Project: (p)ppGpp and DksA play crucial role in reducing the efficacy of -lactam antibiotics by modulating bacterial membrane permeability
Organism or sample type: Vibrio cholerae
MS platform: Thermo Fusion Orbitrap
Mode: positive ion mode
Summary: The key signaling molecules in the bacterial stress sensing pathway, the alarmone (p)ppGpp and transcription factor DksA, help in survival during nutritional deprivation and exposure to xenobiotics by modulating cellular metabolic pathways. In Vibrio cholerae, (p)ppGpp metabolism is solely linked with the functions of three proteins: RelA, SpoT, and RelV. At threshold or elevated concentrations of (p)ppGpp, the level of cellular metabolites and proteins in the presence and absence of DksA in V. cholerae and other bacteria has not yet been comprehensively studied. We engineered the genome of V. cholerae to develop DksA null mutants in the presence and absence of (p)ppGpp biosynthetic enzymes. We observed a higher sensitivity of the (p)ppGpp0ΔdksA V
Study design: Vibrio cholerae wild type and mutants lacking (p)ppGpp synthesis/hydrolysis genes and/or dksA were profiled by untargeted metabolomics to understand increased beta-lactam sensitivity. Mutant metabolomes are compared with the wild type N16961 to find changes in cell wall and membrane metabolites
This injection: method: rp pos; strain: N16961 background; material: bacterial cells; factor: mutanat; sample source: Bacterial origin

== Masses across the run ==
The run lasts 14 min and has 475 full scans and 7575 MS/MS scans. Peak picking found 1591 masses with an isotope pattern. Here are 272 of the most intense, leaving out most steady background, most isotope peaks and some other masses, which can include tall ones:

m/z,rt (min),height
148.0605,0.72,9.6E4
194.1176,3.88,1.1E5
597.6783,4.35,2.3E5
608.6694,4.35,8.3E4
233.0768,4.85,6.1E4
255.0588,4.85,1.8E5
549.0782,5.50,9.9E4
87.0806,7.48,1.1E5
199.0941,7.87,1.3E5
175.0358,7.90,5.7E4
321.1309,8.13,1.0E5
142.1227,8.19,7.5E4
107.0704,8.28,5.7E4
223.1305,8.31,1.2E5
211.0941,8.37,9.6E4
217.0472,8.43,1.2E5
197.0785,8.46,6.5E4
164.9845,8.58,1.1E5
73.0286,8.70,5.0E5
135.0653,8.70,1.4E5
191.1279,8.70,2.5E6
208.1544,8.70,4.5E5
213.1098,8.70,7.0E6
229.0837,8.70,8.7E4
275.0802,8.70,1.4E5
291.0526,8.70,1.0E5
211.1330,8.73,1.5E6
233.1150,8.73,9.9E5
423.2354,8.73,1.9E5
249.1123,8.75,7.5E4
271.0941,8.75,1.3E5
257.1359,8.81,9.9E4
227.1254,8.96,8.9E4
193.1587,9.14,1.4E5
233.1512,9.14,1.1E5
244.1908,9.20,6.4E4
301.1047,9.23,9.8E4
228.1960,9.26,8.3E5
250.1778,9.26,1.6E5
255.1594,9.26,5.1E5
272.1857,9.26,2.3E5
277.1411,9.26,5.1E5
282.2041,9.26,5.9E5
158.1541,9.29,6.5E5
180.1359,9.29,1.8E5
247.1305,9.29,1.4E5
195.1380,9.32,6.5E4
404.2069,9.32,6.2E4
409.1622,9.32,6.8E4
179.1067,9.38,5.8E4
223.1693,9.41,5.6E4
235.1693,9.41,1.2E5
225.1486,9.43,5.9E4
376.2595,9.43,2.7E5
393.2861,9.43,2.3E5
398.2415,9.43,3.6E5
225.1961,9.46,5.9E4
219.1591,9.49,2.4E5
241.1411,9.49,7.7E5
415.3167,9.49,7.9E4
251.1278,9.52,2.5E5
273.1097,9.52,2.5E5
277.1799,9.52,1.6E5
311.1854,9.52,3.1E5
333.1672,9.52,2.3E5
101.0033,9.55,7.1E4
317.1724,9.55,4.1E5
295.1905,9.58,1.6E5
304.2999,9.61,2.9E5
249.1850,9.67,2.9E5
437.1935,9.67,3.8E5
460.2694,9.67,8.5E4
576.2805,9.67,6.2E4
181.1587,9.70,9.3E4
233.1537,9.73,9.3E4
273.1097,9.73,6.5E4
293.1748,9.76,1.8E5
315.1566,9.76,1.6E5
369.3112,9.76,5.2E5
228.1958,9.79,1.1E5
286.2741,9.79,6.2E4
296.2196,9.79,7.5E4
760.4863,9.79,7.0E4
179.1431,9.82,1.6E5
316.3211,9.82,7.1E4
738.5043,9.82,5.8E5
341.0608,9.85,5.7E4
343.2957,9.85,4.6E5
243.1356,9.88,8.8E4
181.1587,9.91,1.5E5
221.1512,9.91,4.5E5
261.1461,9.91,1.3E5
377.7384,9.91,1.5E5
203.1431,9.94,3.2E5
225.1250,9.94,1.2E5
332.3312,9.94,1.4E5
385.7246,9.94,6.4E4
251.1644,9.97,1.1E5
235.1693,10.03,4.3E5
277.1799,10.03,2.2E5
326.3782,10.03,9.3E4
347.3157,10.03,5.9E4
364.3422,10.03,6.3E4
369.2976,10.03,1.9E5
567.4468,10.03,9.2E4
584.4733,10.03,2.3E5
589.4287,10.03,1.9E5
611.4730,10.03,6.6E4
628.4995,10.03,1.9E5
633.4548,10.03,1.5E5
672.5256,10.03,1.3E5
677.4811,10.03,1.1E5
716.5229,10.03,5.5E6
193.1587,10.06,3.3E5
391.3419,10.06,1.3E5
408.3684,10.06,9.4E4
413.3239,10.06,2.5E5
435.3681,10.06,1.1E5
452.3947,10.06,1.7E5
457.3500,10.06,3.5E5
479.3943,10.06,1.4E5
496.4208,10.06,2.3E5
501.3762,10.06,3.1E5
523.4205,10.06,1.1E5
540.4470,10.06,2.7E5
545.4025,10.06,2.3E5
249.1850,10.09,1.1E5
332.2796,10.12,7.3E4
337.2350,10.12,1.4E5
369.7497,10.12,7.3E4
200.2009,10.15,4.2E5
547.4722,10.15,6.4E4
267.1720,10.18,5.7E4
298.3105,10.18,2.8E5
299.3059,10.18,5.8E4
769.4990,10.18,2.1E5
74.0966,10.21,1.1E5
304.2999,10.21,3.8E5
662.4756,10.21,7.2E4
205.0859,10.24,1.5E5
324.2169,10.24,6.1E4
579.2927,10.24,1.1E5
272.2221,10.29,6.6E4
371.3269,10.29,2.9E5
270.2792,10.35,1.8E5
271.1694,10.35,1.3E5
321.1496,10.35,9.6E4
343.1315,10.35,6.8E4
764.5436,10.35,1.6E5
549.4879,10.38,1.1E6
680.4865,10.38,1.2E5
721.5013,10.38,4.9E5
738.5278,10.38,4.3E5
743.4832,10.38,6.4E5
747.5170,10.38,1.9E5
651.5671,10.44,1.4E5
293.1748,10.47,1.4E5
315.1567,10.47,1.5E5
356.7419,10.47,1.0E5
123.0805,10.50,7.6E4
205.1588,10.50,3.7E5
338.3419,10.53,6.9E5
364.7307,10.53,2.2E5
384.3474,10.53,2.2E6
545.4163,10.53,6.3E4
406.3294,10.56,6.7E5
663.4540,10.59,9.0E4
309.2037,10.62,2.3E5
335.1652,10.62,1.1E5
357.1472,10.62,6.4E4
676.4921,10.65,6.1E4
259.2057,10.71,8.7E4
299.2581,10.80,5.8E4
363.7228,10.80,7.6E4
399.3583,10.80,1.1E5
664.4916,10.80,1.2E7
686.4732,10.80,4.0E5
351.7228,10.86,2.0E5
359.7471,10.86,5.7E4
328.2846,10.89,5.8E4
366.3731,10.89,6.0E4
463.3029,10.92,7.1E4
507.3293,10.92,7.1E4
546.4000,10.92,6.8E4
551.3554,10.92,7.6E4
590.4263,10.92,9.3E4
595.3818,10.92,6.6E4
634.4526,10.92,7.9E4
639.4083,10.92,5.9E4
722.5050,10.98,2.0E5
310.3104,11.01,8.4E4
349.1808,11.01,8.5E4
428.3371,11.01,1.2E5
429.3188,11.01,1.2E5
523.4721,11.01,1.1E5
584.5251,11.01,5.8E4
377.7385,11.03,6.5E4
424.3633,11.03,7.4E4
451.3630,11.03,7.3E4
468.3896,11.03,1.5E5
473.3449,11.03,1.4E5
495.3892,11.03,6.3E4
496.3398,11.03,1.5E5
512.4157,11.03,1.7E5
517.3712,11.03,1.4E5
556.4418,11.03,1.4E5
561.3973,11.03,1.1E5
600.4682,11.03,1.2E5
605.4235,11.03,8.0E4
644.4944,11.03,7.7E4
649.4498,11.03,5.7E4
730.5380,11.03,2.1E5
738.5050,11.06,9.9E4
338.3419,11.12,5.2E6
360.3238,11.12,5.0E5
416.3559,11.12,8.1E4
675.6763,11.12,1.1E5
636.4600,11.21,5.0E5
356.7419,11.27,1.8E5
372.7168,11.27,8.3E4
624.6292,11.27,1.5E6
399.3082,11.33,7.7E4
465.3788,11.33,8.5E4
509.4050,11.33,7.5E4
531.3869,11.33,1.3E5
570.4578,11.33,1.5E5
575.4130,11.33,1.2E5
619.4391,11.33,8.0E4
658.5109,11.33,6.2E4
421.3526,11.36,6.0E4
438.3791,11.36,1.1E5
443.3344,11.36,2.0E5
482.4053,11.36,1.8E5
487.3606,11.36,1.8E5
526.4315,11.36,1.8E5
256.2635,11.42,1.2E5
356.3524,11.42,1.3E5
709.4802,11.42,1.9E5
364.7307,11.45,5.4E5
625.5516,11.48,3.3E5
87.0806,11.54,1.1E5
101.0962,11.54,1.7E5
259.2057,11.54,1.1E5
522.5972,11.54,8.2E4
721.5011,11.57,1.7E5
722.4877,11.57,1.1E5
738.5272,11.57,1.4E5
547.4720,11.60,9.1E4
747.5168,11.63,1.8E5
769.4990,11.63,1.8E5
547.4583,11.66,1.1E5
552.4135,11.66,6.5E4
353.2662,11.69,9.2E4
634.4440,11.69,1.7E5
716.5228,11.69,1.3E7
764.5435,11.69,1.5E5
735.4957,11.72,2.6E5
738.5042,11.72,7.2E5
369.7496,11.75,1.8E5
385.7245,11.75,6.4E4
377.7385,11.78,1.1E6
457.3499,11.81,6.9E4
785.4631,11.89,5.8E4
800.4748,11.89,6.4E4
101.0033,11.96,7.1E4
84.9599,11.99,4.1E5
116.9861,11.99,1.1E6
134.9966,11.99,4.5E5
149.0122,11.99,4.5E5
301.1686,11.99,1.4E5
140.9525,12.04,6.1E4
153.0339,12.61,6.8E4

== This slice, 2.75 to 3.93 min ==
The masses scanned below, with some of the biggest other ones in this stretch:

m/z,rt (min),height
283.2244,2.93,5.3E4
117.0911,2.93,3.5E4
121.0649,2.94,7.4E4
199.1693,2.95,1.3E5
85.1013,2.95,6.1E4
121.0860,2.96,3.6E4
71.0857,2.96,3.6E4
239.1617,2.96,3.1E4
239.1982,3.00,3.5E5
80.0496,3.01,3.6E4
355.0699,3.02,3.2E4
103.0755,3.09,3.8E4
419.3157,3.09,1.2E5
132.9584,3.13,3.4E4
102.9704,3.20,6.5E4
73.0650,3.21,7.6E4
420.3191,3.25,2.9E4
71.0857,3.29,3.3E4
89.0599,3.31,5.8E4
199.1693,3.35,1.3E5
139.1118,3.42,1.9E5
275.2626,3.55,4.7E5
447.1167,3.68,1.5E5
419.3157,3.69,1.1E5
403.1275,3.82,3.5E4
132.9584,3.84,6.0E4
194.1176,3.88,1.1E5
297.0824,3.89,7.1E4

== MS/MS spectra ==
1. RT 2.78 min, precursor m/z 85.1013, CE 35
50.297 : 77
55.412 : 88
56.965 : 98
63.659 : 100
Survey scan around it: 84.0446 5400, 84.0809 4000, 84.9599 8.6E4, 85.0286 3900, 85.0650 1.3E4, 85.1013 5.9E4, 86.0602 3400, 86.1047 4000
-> Best ion formula, uncertain: C6H13+. A better scan would help confirm this. Much of the strong signal is not assigned to this ion. The spectrum may be mixed.

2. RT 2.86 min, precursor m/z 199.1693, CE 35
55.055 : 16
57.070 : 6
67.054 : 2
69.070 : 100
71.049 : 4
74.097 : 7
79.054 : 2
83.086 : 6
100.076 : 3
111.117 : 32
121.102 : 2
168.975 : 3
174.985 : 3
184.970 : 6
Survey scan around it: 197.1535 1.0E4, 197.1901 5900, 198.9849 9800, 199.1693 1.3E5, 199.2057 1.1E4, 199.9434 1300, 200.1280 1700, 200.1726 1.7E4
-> Ion C12H23O2+, likely [M+H]+ of C12H22O2; structure open.
Peak formulas, by exact mass:
- 111.117: C8H15+ (C4H8O2 lost)
- 83.086: C6H11+
- 69.070: C5H9+
- 57.070: C4H9+
- 55.055: C4H7+

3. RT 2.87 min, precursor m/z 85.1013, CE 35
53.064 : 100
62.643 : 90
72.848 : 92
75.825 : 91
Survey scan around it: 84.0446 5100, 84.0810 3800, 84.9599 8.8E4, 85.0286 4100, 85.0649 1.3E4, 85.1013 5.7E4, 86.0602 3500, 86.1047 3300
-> Best ion formula, uncertain: C6H13+. A better scan would help confirm this. Much of the strong signal is not assigned to this ion. The spectrum may be mixed.

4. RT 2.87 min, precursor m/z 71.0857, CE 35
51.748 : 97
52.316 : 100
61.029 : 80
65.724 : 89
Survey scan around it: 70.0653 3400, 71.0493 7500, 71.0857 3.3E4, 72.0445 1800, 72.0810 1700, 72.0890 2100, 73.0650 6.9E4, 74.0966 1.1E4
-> Best ion formula, uncertain: C5H11+. Possibly formed in the source. Much of the strong signal is not assigned to this ion.

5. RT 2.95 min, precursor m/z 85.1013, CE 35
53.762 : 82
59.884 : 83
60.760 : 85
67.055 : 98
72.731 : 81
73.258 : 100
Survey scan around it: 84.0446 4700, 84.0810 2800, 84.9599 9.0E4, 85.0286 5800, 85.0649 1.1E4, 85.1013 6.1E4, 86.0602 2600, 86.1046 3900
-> Best ion formula, uncertain: C6H13+. A better scan would help confirm this. Much of the strong signal is not assigned to this ion. The spectrum may be mixed.

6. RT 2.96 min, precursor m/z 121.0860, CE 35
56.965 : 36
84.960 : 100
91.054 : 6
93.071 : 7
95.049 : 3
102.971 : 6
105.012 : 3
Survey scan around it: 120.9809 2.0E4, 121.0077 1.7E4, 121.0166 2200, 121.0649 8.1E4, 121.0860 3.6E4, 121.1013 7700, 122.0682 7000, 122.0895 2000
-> Best ion formula, uncertain: C5H13O3+. Another ion of the same compound would help confirm this. Much of the strong signal is not assigned to this ion. The spectrum may be mixed.

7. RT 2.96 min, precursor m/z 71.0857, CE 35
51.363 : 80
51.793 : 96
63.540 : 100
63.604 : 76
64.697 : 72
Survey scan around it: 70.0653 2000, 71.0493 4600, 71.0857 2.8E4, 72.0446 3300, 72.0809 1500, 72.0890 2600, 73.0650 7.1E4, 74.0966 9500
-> Best ion formula, uncertain: C5H11+. Possibly formed in the source. Much of the strong signal is not assigned to this ion.

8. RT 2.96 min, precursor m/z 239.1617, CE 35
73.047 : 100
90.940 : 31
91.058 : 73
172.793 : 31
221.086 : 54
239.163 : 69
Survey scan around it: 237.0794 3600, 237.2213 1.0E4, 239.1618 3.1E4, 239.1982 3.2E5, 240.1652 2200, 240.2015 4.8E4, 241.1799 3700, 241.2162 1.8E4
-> Reads as siloxane background ion. The spectrum may be mixed.

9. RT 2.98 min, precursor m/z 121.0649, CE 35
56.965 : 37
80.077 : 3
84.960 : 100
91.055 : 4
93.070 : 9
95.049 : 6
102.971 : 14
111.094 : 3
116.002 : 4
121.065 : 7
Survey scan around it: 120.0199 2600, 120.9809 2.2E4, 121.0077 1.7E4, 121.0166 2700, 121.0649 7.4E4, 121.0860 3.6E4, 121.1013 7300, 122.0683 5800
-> Best ion formula, uncertain: C8H9O+. This spectrum alone may not be enough to confirm it. Much of the strong signal is not assigned to this ion. The spectrum may be mixed.

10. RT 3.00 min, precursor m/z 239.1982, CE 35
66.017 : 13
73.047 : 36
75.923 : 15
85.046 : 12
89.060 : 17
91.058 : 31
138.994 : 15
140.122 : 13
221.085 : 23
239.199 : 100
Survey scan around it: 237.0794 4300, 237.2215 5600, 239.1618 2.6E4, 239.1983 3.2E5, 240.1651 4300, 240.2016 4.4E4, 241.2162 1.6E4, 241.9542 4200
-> Reads as siloxane background ion. A better scan would help confirm this.

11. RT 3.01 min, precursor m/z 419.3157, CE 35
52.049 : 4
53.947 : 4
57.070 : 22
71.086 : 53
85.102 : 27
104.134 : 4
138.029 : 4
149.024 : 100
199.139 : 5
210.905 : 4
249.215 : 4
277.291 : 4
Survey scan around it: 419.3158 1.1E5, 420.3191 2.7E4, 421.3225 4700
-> Ranked ion formulas (unconfirmed): C26H43O4+ 0.89. If right, neutral C26H42O4, [M+H]+. Assuming C26H43O4+: fragments: 277.291 C20H37+, 149.024 C8H5O3+, 85.102 C6H13+, 71.086 C5H11+, 57.070 C4H9+. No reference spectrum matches.

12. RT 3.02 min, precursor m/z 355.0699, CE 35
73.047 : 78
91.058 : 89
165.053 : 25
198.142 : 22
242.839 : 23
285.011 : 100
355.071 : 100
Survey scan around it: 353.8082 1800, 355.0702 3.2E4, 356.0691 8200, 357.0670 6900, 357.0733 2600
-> Reads as siloxane background ion.

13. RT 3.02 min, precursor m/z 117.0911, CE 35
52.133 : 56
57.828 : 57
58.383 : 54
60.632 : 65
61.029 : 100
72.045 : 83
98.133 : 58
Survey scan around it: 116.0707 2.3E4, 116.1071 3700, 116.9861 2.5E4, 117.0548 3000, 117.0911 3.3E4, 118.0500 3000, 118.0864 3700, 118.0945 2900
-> Ion C6H13O2+, likely [M+H]+ of C6H12O2; structure open. Much of the strong signal is not assigned to this ion.

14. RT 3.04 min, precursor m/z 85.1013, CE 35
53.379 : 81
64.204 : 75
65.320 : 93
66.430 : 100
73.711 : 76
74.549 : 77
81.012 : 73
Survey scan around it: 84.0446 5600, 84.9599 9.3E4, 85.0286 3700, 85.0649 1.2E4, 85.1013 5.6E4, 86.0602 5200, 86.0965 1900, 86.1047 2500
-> Best ion formula, uncertain: C6H13+. A better scan would help confirm this. Much of the strong signal is not assigned to this ion. The spectrum may be mixed.

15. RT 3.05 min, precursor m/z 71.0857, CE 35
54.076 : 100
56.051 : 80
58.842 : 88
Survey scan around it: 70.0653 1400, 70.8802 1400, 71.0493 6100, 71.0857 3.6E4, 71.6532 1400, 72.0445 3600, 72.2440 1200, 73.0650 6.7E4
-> Ion formula C5H11+; adduct and structure open. Possibly formed in the source. Much of the strong signal is not assigned to this ion.

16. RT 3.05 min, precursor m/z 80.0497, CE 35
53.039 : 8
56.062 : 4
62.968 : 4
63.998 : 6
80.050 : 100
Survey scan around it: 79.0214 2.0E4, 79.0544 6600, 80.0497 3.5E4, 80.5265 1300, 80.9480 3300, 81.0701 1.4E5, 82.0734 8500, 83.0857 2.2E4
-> Ion formula C5H6N+; adduct and structure open.

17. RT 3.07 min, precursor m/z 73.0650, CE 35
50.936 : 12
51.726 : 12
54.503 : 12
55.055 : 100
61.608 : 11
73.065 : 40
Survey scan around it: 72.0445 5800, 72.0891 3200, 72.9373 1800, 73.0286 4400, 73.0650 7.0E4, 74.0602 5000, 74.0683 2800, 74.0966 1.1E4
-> Ion formula C4H9O+; adduct and structure open.
Peak formulas, by exact mass:
- 73.065: C4H9O+ precursor
- 55.055: C4H7+ (H2O lost)
Possible structures for C4H8O [M+H]+ (probability):
- 2-methylpropanal, CC(C)C=O, p=0.14
- Butanone, CCC(C)=O, p=0.07
- Butanal, CCCC=O, p=0.04
- none of these, p=0.75

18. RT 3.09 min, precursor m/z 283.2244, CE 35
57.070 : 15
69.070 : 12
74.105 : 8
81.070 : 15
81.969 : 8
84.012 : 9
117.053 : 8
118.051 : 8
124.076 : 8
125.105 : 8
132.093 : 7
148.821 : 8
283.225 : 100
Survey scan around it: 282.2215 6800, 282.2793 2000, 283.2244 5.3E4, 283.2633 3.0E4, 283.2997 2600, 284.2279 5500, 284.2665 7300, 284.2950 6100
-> Ion formula C15H32NaO3+; adduct and structure open. Another ion of the same compound would help confirm this.

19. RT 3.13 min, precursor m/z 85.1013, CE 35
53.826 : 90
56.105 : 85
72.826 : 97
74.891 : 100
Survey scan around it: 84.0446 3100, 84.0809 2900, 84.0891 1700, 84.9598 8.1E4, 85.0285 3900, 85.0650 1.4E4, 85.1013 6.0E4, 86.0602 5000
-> Best ion formula, uncertain: C6H13+. A better scan would help confirm this. Much of the strong signal is not assigned to this ion. The spectrum may be mixed.

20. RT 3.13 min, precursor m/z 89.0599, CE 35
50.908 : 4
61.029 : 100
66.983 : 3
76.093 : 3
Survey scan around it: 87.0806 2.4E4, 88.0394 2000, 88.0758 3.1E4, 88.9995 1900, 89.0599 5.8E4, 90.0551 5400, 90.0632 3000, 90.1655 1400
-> Ion C4H9O2+, likely [M+H]+ of C4H8O2; structure open.
Peak formulas, by exact mass:
- 61.029: C2H5O2+ (C2H4 lost)
Possible structures for C4H8O2 [M+H]+ (probability):
- Ethyl acetate, CCOC(C)=O, p=0.30
- Isopropyl formate, CC(C)OC=O, p=0.08
- none of these, p=0.62

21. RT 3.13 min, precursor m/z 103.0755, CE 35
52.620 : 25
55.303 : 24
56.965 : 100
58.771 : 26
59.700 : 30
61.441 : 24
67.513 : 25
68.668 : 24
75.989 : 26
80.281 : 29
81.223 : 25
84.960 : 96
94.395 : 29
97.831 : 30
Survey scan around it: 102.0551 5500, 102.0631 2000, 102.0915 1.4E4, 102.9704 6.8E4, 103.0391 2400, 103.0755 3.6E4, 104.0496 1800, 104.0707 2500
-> Ion C5H11O2+, likely [M+H]+ of C5H10O2; structure open. Much of the strong signal is not assigned to this ion. The spectrum may be mixed.

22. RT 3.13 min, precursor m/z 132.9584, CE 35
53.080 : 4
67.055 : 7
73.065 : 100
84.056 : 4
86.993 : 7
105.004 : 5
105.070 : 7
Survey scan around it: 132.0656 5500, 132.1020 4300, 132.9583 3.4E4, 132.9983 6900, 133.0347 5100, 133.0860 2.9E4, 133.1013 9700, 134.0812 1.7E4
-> Formula: undetermined. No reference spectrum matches. The spectrum may be mixed.

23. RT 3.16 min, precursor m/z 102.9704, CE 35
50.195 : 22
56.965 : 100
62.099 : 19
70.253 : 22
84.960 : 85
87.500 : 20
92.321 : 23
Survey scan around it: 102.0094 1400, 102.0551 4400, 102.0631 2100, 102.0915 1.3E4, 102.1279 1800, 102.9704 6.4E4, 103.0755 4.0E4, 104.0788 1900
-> Reads as inorganic or metal-containing ion.

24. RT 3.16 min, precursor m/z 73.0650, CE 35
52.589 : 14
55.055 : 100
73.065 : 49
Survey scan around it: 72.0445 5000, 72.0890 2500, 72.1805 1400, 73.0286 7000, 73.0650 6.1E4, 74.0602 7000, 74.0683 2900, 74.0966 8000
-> Ion formula C4H9O+; adduct and structure open. A better scan would help confirm this.
Peak formulas, by exact mass:
- 73.065: C4H9O+ precursor
- 55.055: C4H7+ (H2O lost)
Possible structures for C4H8O [M+H]+ (probability):
- 2-methylpropanal, CC(C)C=O, p=0.13
- Butanone, CCC(C)=O, p=0.06
- Butanal, CCCC=O, p=0.03
- none of these, p=0.78

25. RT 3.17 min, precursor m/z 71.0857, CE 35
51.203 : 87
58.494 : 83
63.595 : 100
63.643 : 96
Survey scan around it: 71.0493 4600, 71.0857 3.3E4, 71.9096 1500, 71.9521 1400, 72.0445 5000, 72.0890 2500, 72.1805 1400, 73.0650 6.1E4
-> Ion formula C5H11+; adduct and structure open. Possibly formed in the source. Much of the strong signal is not assigned to this ion.

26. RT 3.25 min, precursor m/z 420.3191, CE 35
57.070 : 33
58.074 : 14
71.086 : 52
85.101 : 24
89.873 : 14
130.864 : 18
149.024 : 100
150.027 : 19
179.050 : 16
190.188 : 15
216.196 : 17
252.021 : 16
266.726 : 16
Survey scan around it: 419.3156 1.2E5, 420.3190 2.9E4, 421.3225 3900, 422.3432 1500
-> Tentatively Diisononyl phthalate, CC(C)CCCCCCOC(=O)c1ccccc1C(=O)OCCCCCCC(C)C or a related isomer (C26H42O4, [M+H]+). Class: Benzene and substituted derivatives. What was isolated is the M+1 isotope of that ion.

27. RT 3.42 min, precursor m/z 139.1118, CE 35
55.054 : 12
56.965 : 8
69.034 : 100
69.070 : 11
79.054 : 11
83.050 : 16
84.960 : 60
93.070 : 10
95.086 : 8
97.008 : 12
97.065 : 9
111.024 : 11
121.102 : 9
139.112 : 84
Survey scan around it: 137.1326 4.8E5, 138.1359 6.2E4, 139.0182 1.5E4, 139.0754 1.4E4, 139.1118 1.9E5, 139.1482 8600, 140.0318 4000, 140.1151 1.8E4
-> Ion C9H15O+, likely [M+H]+ of C9H14O; structure open. Class: Organooxygen compounds.
Peak formulas, by exact mass:
- 139.112: C9H15O+ precursor
- 121.102: C9H13+ (H2O lost)
- 97.065: C6H9O+ (C3H6 lost)
- 95.086: C7H11+ (C2H4O lost)
- 93.070: C7H9+ (C2H6O lost)
- 83.050: C5H7O+ (C4H8 lost)
- 79.054: C6H7+ (C3H8O lost)
- 69.070: C5H9+ (C4H6O lost)
- 69.034: C4H5O+ (C5H10 lost)
- 55.054: C4H7+ (C5H8O lost)
Possible structures for C9H14O [M+H]+ (probability):
- Isophorone, CC1=CC(=O)CC(C)(C)C1, p=0.49
- 3,4,5-trimethylcyclohex-2-en-1-one, CC1=CC(=O)CC(C)C1C, p=0.09
- 3,5-dimethylcyclohept-2-en-1-one, CC1=CC(=O)CCC(C)C1, p=0.05
- 5-ethyl-3-methylcyclohex-2-en-1-one, CCC1CC(=O)C=C(C)C1, p=0.05
- none of these, p=0.32

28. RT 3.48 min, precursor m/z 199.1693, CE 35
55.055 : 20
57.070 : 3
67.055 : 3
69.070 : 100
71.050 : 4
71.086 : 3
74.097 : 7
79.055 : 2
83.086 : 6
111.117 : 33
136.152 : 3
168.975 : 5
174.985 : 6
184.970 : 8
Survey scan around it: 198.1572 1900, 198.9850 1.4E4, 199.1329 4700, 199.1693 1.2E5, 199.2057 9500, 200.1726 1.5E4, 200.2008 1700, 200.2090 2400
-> Ion C12H23O2+, likely [M+H]+ of C12H22O2; structure open.
Peak formulas, by exact mass:
- 111.117: C8H15+ (C4H8O2 lost)
- 83.086: C6H11+
- 69.070: C5H9+
- 55.055: C4H7+

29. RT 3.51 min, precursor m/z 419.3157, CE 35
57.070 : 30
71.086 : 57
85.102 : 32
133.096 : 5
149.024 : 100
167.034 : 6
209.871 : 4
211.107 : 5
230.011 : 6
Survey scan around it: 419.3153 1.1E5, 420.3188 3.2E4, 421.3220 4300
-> C26H43O4+ fits the precursor's mass; [M+H]+ of C26H42O4. Structure not assigned.
Peak formulas, by exact mass:
- 167.034: C8H7O4+
- 149.024: C8H5O3+
- 85.102: C6H13+
- 71.086: C5H11+
- 57.070: C4H9+

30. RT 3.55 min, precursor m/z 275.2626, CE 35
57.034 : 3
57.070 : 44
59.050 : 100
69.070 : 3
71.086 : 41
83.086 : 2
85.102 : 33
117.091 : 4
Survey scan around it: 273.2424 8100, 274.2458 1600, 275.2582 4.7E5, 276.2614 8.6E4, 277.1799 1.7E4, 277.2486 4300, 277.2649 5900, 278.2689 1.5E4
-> Fragments with one fitting formula: 71.086 C5H11+, 59.050 C3H7O+, 57.070 C4H9+. Formula: undetermined. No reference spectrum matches.

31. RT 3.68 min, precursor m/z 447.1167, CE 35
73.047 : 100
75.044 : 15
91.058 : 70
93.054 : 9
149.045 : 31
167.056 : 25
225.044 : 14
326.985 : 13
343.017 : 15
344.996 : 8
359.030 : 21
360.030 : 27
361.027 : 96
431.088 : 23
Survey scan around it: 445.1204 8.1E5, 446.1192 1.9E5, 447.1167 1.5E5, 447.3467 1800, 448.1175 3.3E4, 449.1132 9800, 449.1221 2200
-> Fragments with one fitting formula: 149.045 C5H9O5+, 75.044 C3H7O2+. Formula: undetermined. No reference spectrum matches.

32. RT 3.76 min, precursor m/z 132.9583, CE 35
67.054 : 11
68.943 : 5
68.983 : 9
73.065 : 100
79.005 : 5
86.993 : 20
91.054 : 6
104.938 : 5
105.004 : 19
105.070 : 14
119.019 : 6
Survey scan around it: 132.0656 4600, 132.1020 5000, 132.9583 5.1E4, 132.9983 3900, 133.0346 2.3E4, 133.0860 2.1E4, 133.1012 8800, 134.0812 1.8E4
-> Formula: undetermined. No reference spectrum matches. The spectrum may be mixed.

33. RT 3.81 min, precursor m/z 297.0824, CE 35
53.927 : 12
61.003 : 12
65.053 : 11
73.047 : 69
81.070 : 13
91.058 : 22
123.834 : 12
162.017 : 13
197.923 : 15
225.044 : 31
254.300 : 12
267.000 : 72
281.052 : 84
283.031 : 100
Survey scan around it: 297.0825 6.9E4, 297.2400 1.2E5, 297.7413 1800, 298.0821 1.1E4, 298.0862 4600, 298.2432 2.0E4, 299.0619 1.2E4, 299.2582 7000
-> Likely iron adduct ion: FeC10H25O4S+. The spectrum may be mixed.

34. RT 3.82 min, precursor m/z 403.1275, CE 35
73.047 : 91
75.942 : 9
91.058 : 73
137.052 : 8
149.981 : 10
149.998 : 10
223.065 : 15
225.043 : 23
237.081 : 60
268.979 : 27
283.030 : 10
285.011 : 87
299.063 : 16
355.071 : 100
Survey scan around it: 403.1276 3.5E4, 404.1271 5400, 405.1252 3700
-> Reads as siloxane background ion.

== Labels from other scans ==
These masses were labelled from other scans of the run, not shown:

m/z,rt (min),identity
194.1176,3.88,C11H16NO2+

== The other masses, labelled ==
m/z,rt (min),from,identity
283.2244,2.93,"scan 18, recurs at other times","probably C15H32NaO3+ (perhaps background, or a peak's tail)"
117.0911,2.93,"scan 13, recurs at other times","probably C6H12O2 [M+H]+ (the spectrum may be mixed) (perhaps background, or a peak's tail)"
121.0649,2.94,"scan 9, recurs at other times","tentatively C8H9O+ (the spectrum may be mixed) (perhaps background, or a peak's tail)"
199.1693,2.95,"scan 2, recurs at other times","probably C12H22O2 [M+H]+ (perhaps background, or a peak's tail)"
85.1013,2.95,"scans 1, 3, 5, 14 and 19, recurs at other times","tentatively C6H13+ (the spectrum may be mixed) (perhaps background, or a peak's tail)"
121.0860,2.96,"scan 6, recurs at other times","tentatively C5H13O3+ (the spectrum may be mixed) (perhaps background, or a peak's tail)"
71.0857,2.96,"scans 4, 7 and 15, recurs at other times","tentatively C5H11+ (the spectrum may be mixed) (perhaps background, or a peak's tail)"
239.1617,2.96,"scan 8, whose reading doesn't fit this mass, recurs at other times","no label (perhaps background, or a peak's tail)"
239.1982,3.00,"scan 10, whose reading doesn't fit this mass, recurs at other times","no label (perhaps background, or a peak's tail)"
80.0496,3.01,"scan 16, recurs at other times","probably C5H6N+ (perhaps background, or a peak's tail)"
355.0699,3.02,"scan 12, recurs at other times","probably a siloxane background ion (perhaps background, or a peak's tail)"
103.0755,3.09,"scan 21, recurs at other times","probably C5H10O2 [M+H]+ (the spectrum may be mixed) (perhaps background, or a peak's tail)"
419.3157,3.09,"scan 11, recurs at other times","no label (perhaps background, or a peak's tail)"
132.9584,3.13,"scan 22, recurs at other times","no label (perhaps background, or a peak's tail)"
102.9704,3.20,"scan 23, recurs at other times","probably an inorganic or metal-containing ion (perhaps background, or a peak's tail)"
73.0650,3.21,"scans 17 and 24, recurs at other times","C4H9O+ (perhaps background, or a peak's tail)"
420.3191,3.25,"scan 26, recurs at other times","perhaps an isotope peak of C26H43O4+ (perhaps background, or a peak's tail)"
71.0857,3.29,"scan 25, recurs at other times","probably C5H11+ (the spectrum may be mixed) (perhaps background, or a peak's tail)"
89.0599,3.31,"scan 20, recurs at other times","probably C4H8O2 [M+H]+ (perhaps background, or a peak's tail)"
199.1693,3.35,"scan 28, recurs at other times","probably C12H22O2 [M+H]+ (perhaps background, or a peak's tail)"
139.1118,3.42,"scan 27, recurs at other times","probably C9H14O [M+H]+ (perhaps background, or a peak's tail)"
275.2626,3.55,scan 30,no label
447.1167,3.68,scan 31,no label
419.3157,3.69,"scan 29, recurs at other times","probably C26H42O4 [M+H]+ (perhaps background, or a peak's tail)"
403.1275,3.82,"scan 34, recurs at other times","probably a siloxane background ion (perhaps background, or a peak's tail)"
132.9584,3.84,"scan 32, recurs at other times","no label (perhaps background, or a peak's tail)"
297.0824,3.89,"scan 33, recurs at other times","probably an iron adduct ion (perhaps background, or a peak's tail)"